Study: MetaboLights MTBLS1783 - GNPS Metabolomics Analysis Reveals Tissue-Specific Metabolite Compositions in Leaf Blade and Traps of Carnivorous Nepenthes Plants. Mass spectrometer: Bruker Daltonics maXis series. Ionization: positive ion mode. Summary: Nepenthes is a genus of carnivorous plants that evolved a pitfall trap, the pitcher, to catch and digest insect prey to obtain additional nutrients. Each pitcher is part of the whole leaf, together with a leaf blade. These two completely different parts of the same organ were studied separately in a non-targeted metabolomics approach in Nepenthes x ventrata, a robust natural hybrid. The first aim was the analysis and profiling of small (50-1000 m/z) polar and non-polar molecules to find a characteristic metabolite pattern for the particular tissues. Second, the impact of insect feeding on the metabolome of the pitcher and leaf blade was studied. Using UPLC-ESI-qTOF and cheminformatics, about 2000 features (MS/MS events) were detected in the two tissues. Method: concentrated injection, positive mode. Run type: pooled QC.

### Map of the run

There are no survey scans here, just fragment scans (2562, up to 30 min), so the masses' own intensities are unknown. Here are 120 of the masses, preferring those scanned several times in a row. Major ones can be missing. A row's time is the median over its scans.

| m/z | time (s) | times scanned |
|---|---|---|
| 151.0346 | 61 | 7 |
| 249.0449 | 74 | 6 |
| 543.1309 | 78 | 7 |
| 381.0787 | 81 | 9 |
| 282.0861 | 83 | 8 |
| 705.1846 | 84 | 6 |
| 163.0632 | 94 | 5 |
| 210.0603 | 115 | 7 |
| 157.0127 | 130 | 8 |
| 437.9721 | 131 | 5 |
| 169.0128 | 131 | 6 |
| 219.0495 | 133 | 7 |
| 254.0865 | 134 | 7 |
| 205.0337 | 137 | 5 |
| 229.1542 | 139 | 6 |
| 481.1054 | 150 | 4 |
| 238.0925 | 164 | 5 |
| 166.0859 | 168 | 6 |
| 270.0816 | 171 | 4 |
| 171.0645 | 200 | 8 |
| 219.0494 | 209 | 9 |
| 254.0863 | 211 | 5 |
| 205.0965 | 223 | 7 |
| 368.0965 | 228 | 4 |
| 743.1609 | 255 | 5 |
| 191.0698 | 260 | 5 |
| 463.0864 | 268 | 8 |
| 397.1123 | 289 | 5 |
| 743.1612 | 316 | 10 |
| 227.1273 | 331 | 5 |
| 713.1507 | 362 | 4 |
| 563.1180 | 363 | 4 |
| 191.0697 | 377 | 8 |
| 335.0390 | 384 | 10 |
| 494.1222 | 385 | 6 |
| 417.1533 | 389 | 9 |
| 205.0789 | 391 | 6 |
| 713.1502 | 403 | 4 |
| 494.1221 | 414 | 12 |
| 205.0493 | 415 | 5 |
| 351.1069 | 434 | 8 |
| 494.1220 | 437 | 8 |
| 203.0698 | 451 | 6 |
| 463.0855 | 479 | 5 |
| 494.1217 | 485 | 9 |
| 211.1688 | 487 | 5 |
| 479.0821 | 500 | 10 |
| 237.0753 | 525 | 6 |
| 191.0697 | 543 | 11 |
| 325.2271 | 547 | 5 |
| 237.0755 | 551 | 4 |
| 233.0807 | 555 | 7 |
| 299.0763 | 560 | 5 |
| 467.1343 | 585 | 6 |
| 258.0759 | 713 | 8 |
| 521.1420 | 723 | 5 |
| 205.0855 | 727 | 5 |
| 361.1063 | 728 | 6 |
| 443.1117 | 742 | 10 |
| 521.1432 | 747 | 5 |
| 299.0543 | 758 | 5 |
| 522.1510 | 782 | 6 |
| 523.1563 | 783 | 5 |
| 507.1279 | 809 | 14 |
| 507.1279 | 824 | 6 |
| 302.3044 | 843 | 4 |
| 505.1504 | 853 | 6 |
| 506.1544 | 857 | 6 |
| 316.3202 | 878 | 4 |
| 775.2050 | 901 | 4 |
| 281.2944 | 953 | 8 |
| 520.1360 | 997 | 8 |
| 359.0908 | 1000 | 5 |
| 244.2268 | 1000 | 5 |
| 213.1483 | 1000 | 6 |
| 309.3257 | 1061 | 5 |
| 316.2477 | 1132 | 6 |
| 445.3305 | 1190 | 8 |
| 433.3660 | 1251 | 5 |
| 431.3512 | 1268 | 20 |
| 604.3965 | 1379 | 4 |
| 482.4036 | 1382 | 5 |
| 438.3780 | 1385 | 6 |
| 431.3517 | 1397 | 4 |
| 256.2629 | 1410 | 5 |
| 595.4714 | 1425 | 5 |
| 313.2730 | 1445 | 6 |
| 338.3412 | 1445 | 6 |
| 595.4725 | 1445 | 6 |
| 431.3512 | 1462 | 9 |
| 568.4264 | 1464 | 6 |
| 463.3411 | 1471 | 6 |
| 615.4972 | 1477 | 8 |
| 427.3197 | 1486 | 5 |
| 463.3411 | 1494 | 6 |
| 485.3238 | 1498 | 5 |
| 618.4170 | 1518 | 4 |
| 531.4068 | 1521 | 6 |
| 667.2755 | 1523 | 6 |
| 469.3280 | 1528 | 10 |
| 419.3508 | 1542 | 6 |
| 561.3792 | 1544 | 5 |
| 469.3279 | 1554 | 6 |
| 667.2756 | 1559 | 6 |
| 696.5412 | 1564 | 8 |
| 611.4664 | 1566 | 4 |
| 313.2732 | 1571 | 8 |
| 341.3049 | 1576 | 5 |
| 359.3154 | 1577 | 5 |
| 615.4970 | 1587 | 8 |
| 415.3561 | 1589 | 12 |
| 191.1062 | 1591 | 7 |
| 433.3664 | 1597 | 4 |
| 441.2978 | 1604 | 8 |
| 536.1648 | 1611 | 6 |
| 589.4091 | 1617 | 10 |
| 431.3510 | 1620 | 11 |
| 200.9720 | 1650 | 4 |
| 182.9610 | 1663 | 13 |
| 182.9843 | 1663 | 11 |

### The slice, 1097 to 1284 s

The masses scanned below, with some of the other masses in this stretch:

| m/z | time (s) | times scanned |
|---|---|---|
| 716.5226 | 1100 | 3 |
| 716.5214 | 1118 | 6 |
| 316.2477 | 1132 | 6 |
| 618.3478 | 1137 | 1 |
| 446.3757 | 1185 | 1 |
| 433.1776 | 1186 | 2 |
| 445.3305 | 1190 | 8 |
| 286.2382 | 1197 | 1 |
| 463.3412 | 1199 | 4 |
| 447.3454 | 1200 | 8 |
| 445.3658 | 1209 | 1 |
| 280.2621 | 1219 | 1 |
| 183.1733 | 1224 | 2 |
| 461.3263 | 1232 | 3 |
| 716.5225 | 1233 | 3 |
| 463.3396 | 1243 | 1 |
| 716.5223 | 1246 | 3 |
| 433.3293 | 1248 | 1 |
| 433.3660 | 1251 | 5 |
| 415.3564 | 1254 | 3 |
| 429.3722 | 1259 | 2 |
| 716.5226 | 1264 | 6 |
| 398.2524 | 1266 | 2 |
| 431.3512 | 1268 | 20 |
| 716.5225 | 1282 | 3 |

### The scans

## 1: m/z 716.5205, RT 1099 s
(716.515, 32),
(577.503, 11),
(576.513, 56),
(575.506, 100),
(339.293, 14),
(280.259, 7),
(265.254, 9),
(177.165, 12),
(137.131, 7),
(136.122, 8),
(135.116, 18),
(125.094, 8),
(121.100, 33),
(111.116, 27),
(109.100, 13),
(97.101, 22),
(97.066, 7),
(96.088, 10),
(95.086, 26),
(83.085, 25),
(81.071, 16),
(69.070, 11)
Level 3: PE 34:2 | C39H74NO8P | [M+H]+.
Annotated peaks:
  m/z 69.070 C5H9+
  m/z 83.085 C6H11+
  m/z 95.086 C7H11+
  m/z 97.101 C7H13+
  m/z 111.116 C8H15+
  m/z 121.100 C9H13+
  m/z 135.116 C10H15+
  m/z 339.293 C24H37N+•
  m/z 576.513 C33H71NO4P+
  m/z 716.515 precursor

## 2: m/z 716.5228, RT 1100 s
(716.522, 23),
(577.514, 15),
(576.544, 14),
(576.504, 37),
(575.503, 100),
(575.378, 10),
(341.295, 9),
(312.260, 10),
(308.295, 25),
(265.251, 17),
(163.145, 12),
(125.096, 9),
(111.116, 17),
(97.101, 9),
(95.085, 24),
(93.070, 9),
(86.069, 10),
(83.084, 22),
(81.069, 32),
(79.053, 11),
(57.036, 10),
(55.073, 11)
phosphatidylethanolamine; PE 34:2; C39H74NO8P; [M+H]+.
Annotated peaks:
  m/z 93.070 C7H9+
  m/z 95.085 C7H11+
  m/z 97.101 C7H13+
  m/z 111.116 C8H15+
  m/z 125.096 C8H13O+
  m/z 308.295 C20H38NO+
  m/z 575.503 C37H67O4+
  m/z 716.522 precursor

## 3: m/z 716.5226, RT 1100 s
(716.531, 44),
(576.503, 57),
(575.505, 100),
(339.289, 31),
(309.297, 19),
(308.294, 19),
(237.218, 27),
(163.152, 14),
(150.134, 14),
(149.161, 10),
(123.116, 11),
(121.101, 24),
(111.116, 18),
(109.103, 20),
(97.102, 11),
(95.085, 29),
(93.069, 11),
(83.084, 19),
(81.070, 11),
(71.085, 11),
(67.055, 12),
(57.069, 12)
Level 3: PE 34:2 | C39H74NO8P | [M+H]+. Sum composition; the individual chains are not resolved.
Annotated peaks:
  m/z 57.069 C4H9+
  m/z 67.055 C5H7+
  m/z 71.085 C5H11+
  m/z 81.070 C6H9+
  m/z 95.085 C7H11+
  m/z 111.116 C8H15+
  m/z 121.101 C9H13+
  m/z 123.116 C9H15+
  m/z 308.294 C20H38NO+
  m/z 339.289 C21H39O3+

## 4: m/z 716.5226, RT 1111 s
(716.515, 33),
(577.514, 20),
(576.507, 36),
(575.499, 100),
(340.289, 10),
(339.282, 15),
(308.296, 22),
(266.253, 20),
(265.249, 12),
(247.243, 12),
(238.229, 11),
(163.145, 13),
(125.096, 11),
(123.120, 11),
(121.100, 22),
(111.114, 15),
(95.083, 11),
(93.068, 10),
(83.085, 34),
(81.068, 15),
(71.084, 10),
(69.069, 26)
phosphatidylethanolamine; PE 34:2; C39H74NO8P; [M+H]+.
Annotated peaks:
  m/z 71.084 C5H11+
  m/z 83.085 C6H11+
  m/z 125.096 C8H13O+
  m/z 716.515 precursor

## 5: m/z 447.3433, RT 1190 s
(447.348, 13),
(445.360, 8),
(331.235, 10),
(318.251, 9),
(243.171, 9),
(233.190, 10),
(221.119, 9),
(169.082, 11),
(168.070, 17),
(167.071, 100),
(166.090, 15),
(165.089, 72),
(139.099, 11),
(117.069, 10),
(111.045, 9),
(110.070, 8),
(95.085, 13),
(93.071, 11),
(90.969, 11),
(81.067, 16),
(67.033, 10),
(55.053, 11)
Low-mass fragments fit 110.070 C5H8N3+, 95.085 C7H11+, 55.053 C4H7+. No confident formula. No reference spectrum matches.

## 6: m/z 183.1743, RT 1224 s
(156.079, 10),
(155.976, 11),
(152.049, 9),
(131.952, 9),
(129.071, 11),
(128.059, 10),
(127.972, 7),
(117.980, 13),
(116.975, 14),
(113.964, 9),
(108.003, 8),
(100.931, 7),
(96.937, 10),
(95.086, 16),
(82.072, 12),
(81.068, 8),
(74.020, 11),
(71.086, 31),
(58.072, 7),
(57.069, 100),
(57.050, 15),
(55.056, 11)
Ion formula C12H23O+; adduct and structure open. (p = 0.92).
Annotated peaks:
  m/z 57.069 C4H9+
  m/z 71.086 C5H11+
  m/z 95.086 C7H11+ (C5H12O lost)

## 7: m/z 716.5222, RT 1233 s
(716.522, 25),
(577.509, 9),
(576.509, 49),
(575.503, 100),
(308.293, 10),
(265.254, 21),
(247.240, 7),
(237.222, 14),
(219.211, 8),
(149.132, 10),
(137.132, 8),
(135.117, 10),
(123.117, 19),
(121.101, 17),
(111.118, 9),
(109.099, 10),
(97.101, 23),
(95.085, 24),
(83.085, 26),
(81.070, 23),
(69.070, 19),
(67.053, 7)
Fragments are those of a phosphatidylethanolamine. Mass fits PE 34:2, C39H74NO8P, as [M+H]+. Sum composition; the individual chains are not resolved.
Annotated peaks:
  m/z 67.053 C5H7+
  m/z 69.070 C5H9+
  m/z 81.070 C6H9+
  m/z 83.085 C6H11+
  m/z 95.085 C7H11+
  m/z 97.101 C7H13+
  m/z 121.101 C9H13+
  m/z 123.117 C9H15+
  m/z 135.117 C10H15+
  m/z 137.132 C10H17+
  m/z 149.132 C11H17+
  m/z 219.211 C16H27+
  m/z 308.293 C20H38NO+
  m/z 575.503 C37H67O4+
  m/z 716.522 precursor

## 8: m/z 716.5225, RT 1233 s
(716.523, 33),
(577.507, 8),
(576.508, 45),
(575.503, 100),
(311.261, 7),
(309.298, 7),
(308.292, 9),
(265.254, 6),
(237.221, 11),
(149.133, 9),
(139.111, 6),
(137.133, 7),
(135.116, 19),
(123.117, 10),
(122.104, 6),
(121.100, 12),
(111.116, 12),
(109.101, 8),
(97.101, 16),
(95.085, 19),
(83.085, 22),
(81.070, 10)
Lipid: PE 34:2 (C39H74NO8P, [M+H]+).
Annotated peaks:
  m/z 81.070 C6H9+
  m/z 83.085 C6H11+
  m/z 95.085 C7H11+
  m/z 97.101 C7H13+
  m/z 109.101 C8H13+
  m/z 111.116 C8H15+
  m/z 121.100 C9H13+
  m/z 123.117 C9H15+
  m/z 135.116 C10H15+
  m/z 137.133 C10H17+
  m/z 139.111 C9H15O+
  m/z 149.133 C11H17+
  m/z 237.221 C16H29O+
  m/z 575.503 C37H67O4+
  m/z 716.523 precursor

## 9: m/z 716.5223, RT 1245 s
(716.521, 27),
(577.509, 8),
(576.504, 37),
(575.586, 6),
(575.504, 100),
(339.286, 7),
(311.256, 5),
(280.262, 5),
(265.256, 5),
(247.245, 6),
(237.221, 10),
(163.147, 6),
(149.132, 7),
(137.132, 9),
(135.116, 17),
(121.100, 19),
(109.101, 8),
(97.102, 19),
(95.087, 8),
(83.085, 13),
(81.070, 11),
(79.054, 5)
Level 3: PE 34:2 | C39H74NO8P | [M+H]+.
Annotated peaks:
  m/z 79.054 C6H7+
  m/z 81.070 C6H9+
  m/z 83.085 C6H11+
  m/z 97.102 C7H13+
  m/z 109.101 C8H13+
  m/z 121.100 C9H13+
  m/z 135.116 C10H15+
  m/z 137.132 C10H17+
  m/z 149.132 C11H17+
  m/z 163.147 C12H19+
  m/z 237.221 C16H29O+
  m/z 280.262 C18H34NO+
  m/z 311.256 C19H35O3+
  m/z 575.504 C37H67O4+
  m/z 716.521 precursor

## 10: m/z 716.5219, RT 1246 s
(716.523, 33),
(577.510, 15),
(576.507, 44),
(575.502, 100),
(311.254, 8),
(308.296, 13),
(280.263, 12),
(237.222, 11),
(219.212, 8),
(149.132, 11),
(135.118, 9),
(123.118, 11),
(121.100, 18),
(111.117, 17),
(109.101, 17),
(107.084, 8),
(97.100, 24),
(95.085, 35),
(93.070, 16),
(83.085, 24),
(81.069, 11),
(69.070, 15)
Lipid: PE 34:2 (C39H74NO8P, [M+H]+).
Annotated peaks:
  m/z 69.070 C5H9+
  m/z 81.069 C6H9+
  m/z 83.085 C6H11+
  m/z 93.070 C7H9+
  m/z 95.085 C7H11+
  m/z 97.100 C7H13+
  m/z 109.101 C8H13+
  m/z 111.117 C8H15+
  m/z 121.100 C9H13+
  m/z 149.132 C11H17+
  m/z 237.222 C16H29O+
  m/z 280.263 C18H34NO+
  m/z 308.296 C20H38NO+
  m/z 575.502 C37H67O4+
  m/z 716.523 precursor

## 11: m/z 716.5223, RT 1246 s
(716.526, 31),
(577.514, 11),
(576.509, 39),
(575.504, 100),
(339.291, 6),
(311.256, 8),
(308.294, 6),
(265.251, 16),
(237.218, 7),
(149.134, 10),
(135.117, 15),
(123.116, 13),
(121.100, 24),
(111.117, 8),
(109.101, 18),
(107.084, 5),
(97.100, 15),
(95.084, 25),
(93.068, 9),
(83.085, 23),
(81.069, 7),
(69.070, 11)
Level 3: PE 34:2 | C39H74NO8P | [M+H]+.
Annotated peaks:
  m/z 69.070 C5H9+
  m/z 81.069 C6H9+
  m/z 83.085 C6H11+
  m/z 97.100 C7H13+
  m/z 109.101 C8H13+
  m/z 111.117 C8H15+
  m/z 121.100 C9H13+
  m/z 123.116 C9H15+
  m/z 135.117 C10H15+
  m/z 265.251 C18H33O+
  m/z 308.294 C20H38NO+
  m/z 311.256 C19H35O3+
  m/z 575.504 C37H67O4+
  m/z 716.526 precursor

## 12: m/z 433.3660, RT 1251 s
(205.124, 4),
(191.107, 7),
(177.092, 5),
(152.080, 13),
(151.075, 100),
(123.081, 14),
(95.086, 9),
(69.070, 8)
Likely formula C28H48O3 ([M+H]+, ion C28H49O3+). (p = 0.92). Class: Prenol lipids.
Annotated peaks:
  m/z 69.070 C5H9+
  m/z 95.086 C7H11+
  m/z 123.081 C8H11O+
  m/z 151.075 C9H11O2+
  m/z 177.092 C11H13O2+
  m/z 191.107 C12H15O2+

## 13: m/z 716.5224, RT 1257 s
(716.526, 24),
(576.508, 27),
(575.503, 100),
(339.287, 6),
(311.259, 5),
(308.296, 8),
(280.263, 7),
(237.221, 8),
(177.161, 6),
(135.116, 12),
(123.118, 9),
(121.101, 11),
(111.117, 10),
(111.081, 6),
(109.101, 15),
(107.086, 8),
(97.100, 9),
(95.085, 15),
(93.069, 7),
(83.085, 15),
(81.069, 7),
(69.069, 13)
PE 34:2, C39H74NO8P, [M+H]+; phosphatidylethanolamine by its class-specific fragments.
Annotated peaks:
  m/z 69.069 C5H9+
  m/z 81.069 C6H9+
  m/z 83.085 C6H11+
  m/z 93.069 C7H9+
  m/z 95.085 C7H11+
  m/z 97.100 C7H13+
  m/z 107.086 C8H11+
  m/z 109.101 C8H13+
  m/z 111.081 C7H11O+
  m/z 111.117 C8H15+
  m/z 121.101 C9H13+
  m/z 123.118 C9H15+
  m/z 135.116 C10H15+
  m/z 237.221 C16H29O+
  m/z 280.263 C18H34NO+
  m/z 311.259 C19H35O3+
  m/z 575.503 C37H67O4+
  m/z 716.526 precursor

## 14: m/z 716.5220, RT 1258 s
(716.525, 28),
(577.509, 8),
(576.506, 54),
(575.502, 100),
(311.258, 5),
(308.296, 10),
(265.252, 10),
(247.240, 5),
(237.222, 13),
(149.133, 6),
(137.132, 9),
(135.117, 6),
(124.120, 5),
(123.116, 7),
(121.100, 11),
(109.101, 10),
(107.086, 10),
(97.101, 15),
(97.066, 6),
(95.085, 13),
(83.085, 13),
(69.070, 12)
Level 3: PE 34:2 | C39H74NO8P | [M+H]+.
Annotated peaks:
  m/z 69.070 C5H9+
  m/z 83.085 C6H11+
  m/z 95.085 C7H11+
  m/z 97.101 C7H13+
  m/z 109.101 C8H13+
  m/z 121.100 C9H13+
  m/z 123.116 C9H15+
  m/z 135.117 C10H15+
  m/z 137.132 C10H17+
  m/z 149.133 C11H17+
  m/z 265.252 C18H33O+
  m/z 308.296 C20H38NO+
  m/z 311.258 C19H35O3+
  m/z 575.502 C37H67O4+
  m/z 716.525 precursor

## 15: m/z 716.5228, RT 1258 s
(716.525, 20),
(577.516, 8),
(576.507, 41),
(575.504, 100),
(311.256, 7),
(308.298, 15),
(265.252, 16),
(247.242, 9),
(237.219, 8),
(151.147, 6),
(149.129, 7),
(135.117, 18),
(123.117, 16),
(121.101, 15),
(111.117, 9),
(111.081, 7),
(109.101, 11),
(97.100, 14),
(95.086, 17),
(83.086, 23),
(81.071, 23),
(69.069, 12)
phosphatidylethanolamine; PE 34:2; C39H74NO8P; [M+H]+.
Annotated peaks:
  m/z 69.069 C5H9+
  m/z 81.071 C6H9+
  m/z 83.086 C6H11+
  m/z 95.086 C7H11+
  m/z 97.100 C7H13+
  m/z 109.101 C8H13+
  m/z 111.081 C7H11O+
  m/z 111.117 C8H15+
  m/z 121.101 C9H13+
  m/z 123.117 C9H15+
  m/z 135.117 C10H15+
  m/z 247.242 C18H31+
  m/z 265.252 C18H33O+
  m/z 575.504 C37H67O4+
  m/z 577.516 C37H69O4+
  m/z 716.525 precursor

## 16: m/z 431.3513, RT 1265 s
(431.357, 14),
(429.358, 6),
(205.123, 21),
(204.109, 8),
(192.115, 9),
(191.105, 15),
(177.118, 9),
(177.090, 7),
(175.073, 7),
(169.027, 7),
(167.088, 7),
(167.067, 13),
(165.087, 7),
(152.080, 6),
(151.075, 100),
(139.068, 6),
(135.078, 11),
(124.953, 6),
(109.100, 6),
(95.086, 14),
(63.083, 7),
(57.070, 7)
Ion formula C28H47O3+; adduct and structure open. (p = 0.92).
Annotated peaks:
  m/z 57.070 C4H9+
  m/z 95.086 C7H11+
  m/z 151.075 C9H11O2+
  m/z 177.090 C11H13O2+

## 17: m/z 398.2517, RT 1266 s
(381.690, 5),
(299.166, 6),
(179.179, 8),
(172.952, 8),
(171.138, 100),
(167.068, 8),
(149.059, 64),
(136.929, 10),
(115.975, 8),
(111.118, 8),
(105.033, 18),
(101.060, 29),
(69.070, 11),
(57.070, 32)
Likely formula C21H32O6 ([M+NH4]+, ion C21H36NO6+). (p = 0.95). Class: Benzene and substituted derivatives.
Annotated peaks:
  m/z 57.070 C4H9+
  m/z 69.070 C5H9+
  m/z 101.060 C5H9O2+
  m/z 105.033 C7H5O+
  m/z 149.059 C9H9O2+
  m/z 171.138 C10H19O2+
  m/z 179.179 C13H23+
Ranked candidates for C21H32O6 [M+NH4]+:
  2-[2-[2-(2-ethylhexanoyloxy)ethoxy]ethoxy]ethyl benzoate, CCCCC(CC)C(=O)OCCOCCOCCOC(=O)c1ccccc1 (47%)
  something else (53%)

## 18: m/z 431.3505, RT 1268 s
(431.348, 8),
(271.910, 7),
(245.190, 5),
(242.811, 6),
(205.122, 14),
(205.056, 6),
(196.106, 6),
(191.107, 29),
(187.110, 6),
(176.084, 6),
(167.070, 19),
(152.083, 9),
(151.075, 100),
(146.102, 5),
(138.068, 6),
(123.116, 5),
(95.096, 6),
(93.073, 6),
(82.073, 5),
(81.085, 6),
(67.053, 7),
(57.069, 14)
Ion formula C28H47O3+; adduct and structure open. (p = 0.90).
Annotated peaks:
  m/z 57.069 C4H9+
  m/z 123.116 C9H15+
  m/z 151.075 C9H11O2+
  m/z 167.070 C9H11O3+
  m/z 187.110 C13H15O+
  m/z 191.107 C12H15O2+
  m/z 205.122 C13H17O2+
  m/z 245.190 C17H25O+
  m/z 431.348 precursor

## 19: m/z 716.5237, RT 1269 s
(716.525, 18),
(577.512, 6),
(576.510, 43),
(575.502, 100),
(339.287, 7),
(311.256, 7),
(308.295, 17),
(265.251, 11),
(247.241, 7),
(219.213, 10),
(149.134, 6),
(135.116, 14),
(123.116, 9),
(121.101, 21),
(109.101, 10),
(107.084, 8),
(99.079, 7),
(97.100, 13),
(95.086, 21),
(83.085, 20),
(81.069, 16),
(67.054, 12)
Level 3: PE 34:2 | C39H74NO8P | [M+H]+.
Annotated peaks:
  m/z 67.054 C5H7+
  m/z 81.069 C6H9+
  m/z 83.085 C6H11+
  m/z 95.086 C7H11+
  m/z 97.100 C7H13+
  m/z 107.084 C8H11+
  m/z 109.101 C8H13+
  m/z 121.101 C9H13+
  m/z 123.116 C9H15+
  m/z 135.116 C10H15+
  m/z 247.241 C18H31+
  m/z 265.251 C18H33O+
  m/z 308.295 C20H38NO+
  m/z 575.502 C37H67O4+
  m/z 576.510 C33H71NO4P+
  m/z 716.525 precursor

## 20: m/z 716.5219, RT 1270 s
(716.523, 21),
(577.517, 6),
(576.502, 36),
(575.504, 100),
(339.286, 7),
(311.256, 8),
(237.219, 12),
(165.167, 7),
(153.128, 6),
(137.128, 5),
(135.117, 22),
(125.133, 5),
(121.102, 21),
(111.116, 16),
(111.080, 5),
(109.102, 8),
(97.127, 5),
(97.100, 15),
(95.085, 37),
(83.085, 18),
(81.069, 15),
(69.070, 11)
Fragments are those of a phosphatidylethanolamine. Mass fits PE 34:2, C39H74NO8P, as [M+H]+.
Annotated peaks:
  m/z 69.070 C5H9+
  m/z 81.069 C6H9+
  m/z 83.085 C6H11+
  m/z 95.085 C7H11+
  m/z 109.102 C8H13+
  m/z 111.080 C7H11O+
  m/z 111.116 C8H15+
  m/z 121.102 C9H13+
  m/z 125.133 C9H17+
  m/z 135.117 C10H15+
  m/z 153.128 C10H17O+
  m/z 311.256 C19H35O3+
  m/z 575.504 C37H67O4+
  m/z 577.517 C37H69O4+
  m/z 716.523 precursor

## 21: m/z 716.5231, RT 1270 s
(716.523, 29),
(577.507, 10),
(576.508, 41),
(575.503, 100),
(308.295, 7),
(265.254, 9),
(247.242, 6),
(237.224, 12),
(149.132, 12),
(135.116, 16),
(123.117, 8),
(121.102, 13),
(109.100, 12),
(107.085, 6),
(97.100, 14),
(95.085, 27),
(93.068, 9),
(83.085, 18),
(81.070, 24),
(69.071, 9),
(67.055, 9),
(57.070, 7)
Level 3: PE 34:2 | C39H74NO8P | [M+H]+. Only the total of carbons and double bonds is known.
Annotated peaks:
  m/z 57.070 C4H9+
  m/z 67.055 C5H7+
  m/z 81.070 C6H9+
  m/z 83.085 C6H11+
  m/z 95.085 C7H11+
  m/z 97.100 C7H13+
  m/z 107.085 C8H11+
  m/z 123.117 C9H15+
  m/z 135.116 C10H15+
  m/z 149.132 C11H17+
  m/z 247.242 C18H31+
  m/z 308.295 C20H38NO+
  m/z 575.503 C37H67O4+
  m/z 716.523 precursor

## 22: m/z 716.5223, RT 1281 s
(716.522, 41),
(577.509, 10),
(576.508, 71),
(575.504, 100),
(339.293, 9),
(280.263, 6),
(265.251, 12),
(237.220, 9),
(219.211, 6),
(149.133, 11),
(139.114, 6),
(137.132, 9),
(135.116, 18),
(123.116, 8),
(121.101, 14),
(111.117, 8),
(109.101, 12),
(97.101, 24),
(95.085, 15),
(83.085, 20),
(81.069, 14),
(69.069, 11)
Fragments are those of a phosphatidylethanolamine. Mass fits PE 34:2, C39H74NO8P, as [M+H]+.
Annotated peaks:
  m/z 69.069 C5H9+
  m/z 81.069 C6H9+
  m/z 83.085 C6H11+
  m/z 95.085 C7H11+
  m/z 97.101 C7H13+
  m/z 109.101 C8H13+
  m/z 111.117 C8H15+
  m/z 121.101 C9H13+
  m/z 123.116 C9H15+
  m/z 135.116 C10H15+
  m/z 137.132 C10H17+
  m/z 149.133 C11H17+
  m/z 219.211 C16H27+
  m/z 237.220 C16H29O+
  m/z 280.263 C18H34NO+
  m/z 575.504 C37H67O4+
  m/z 576.508 C33H71NO4P+
  m/z 716.522 precursor

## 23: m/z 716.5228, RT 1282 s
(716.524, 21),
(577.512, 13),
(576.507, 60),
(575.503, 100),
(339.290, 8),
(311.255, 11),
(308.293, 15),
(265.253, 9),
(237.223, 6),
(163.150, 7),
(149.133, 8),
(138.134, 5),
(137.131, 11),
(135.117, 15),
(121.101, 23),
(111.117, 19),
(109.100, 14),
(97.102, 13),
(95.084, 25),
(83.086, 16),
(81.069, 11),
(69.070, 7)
Fragments are those of a phosphatidylethanolamine. Mass fits PE 34:2, C39H74NO8P, as [M+H]+.
Annotated peaks:
  m/z 69.070 C5H9+
  m/z 81.069 C6H9+
  m/z 83.086 C6H11+
  m/z 95.084 C7H11+
  m/z 97.102 C7H13+
  m/z 109.100 C8H13+
  m/z 111.117 C8H15+
  m/z 121.101 C9H13+
  m/z 135.117 C10H15+
  m/z 137.131 C10H17+
  m/z 149.133 C11H17+
  m/z 265.253 C18H33O+
  m/z 308.293 C20H38NO+
  m/z 339.290 C21H39O3+
  m/z 575.503 C37H67O4+
  m/z 716.524 precursor

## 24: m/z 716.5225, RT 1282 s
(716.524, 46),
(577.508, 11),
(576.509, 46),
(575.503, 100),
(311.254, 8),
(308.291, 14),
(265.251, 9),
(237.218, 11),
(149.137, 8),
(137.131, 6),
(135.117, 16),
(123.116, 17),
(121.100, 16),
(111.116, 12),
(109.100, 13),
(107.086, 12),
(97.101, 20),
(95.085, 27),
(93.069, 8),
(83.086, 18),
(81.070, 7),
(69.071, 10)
Fragments are those of a phosphatidylethanolamine. Mass fits PE 34:2, C39H74NO8P, as [M+H]+.
Annotated peaks:
  m/z 81.070 C6H9+
  m/z 83.086 C6H11+
  m/z 93.069 C7H9+
  m/z 95.085 C7H11+
  m/z 97.101 C7H13+
  m/z 107.086 C8H11+
  m/z 109.100 C8H13+
  m/z 111.116 C8H15+
  m/z 121.100 C9H13+
  m/z 123.116 C9H15+
  m/z 135.117 C10H15+
  m/z 137.131 C10H17+
  m/z 575.503 C37H67O4+
  m/z 716.524 precursor

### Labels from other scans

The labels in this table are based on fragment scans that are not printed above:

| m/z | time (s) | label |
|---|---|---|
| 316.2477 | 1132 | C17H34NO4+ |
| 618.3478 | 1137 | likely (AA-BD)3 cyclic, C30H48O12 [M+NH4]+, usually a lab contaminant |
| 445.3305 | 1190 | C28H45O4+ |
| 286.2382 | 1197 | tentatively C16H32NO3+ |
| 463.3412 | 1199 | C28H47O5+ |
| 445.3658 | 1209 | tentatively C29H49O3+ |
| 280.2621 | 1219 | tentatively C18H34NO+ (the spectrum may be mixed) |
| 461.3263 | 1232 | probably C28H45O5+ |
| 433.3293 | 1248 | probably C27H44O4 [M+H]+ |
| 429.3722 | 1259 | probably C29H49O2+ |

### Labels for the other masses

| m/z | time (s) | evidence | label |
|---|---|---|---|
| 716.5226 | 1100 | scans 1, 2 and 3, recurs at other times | PE 34:2, C39H74NO8P [M+H]+ (perhaps background, or a peak's tail) |
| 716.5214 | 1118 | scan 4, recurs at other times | PE 34:2, C39H74NO8P [M+H]+ (perhaps background, or a peak's tail) |
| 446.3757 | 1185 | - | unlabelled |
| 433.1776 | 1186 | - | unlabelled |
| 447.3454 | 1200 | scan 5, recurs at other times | unlabelled (perhaps background, or a peak's tail) |
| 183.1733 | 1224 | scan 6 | C12H23O+ |
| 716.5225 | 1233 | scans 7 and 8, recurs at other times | PE 34:2, C39H74NO8P [M+H]+ (perhaps background, or a peak's tail) |
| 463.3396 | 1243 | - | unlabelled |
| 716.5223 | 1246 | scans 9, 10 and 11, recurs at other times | PE 34:2, C39H74NO8P [M+H]+ (perhaps background, or a peak's tail) |
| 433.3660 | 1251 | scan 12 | probably C28H48O3 [M+H]+ |
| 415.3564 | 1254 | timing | probably [M+H-H2O]+ of the molecule that gives 433.3660 (C28H48O3) |
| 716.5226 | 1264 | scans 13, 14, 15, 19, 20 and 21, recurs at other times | PE 34:2, C39H74NO8P [M+H]+ (perhaps background, or a peak's tail) |
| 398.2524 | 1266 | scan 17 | probably C21H32O6 [M+NH4]+ |
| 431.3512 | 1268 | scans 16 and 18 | C28H47O3+ |
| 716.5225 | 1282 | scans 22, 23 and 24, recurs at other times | PE 34:2, C39H74NO8P [M+H]+ (perhaps background, or a peak's tail) |

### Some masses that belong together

- At 1251 s, 2 masses probably come from one molecule, C28H48O3: 433.3660 [M+H]+ and 415.3564 [M+H-H2O]+.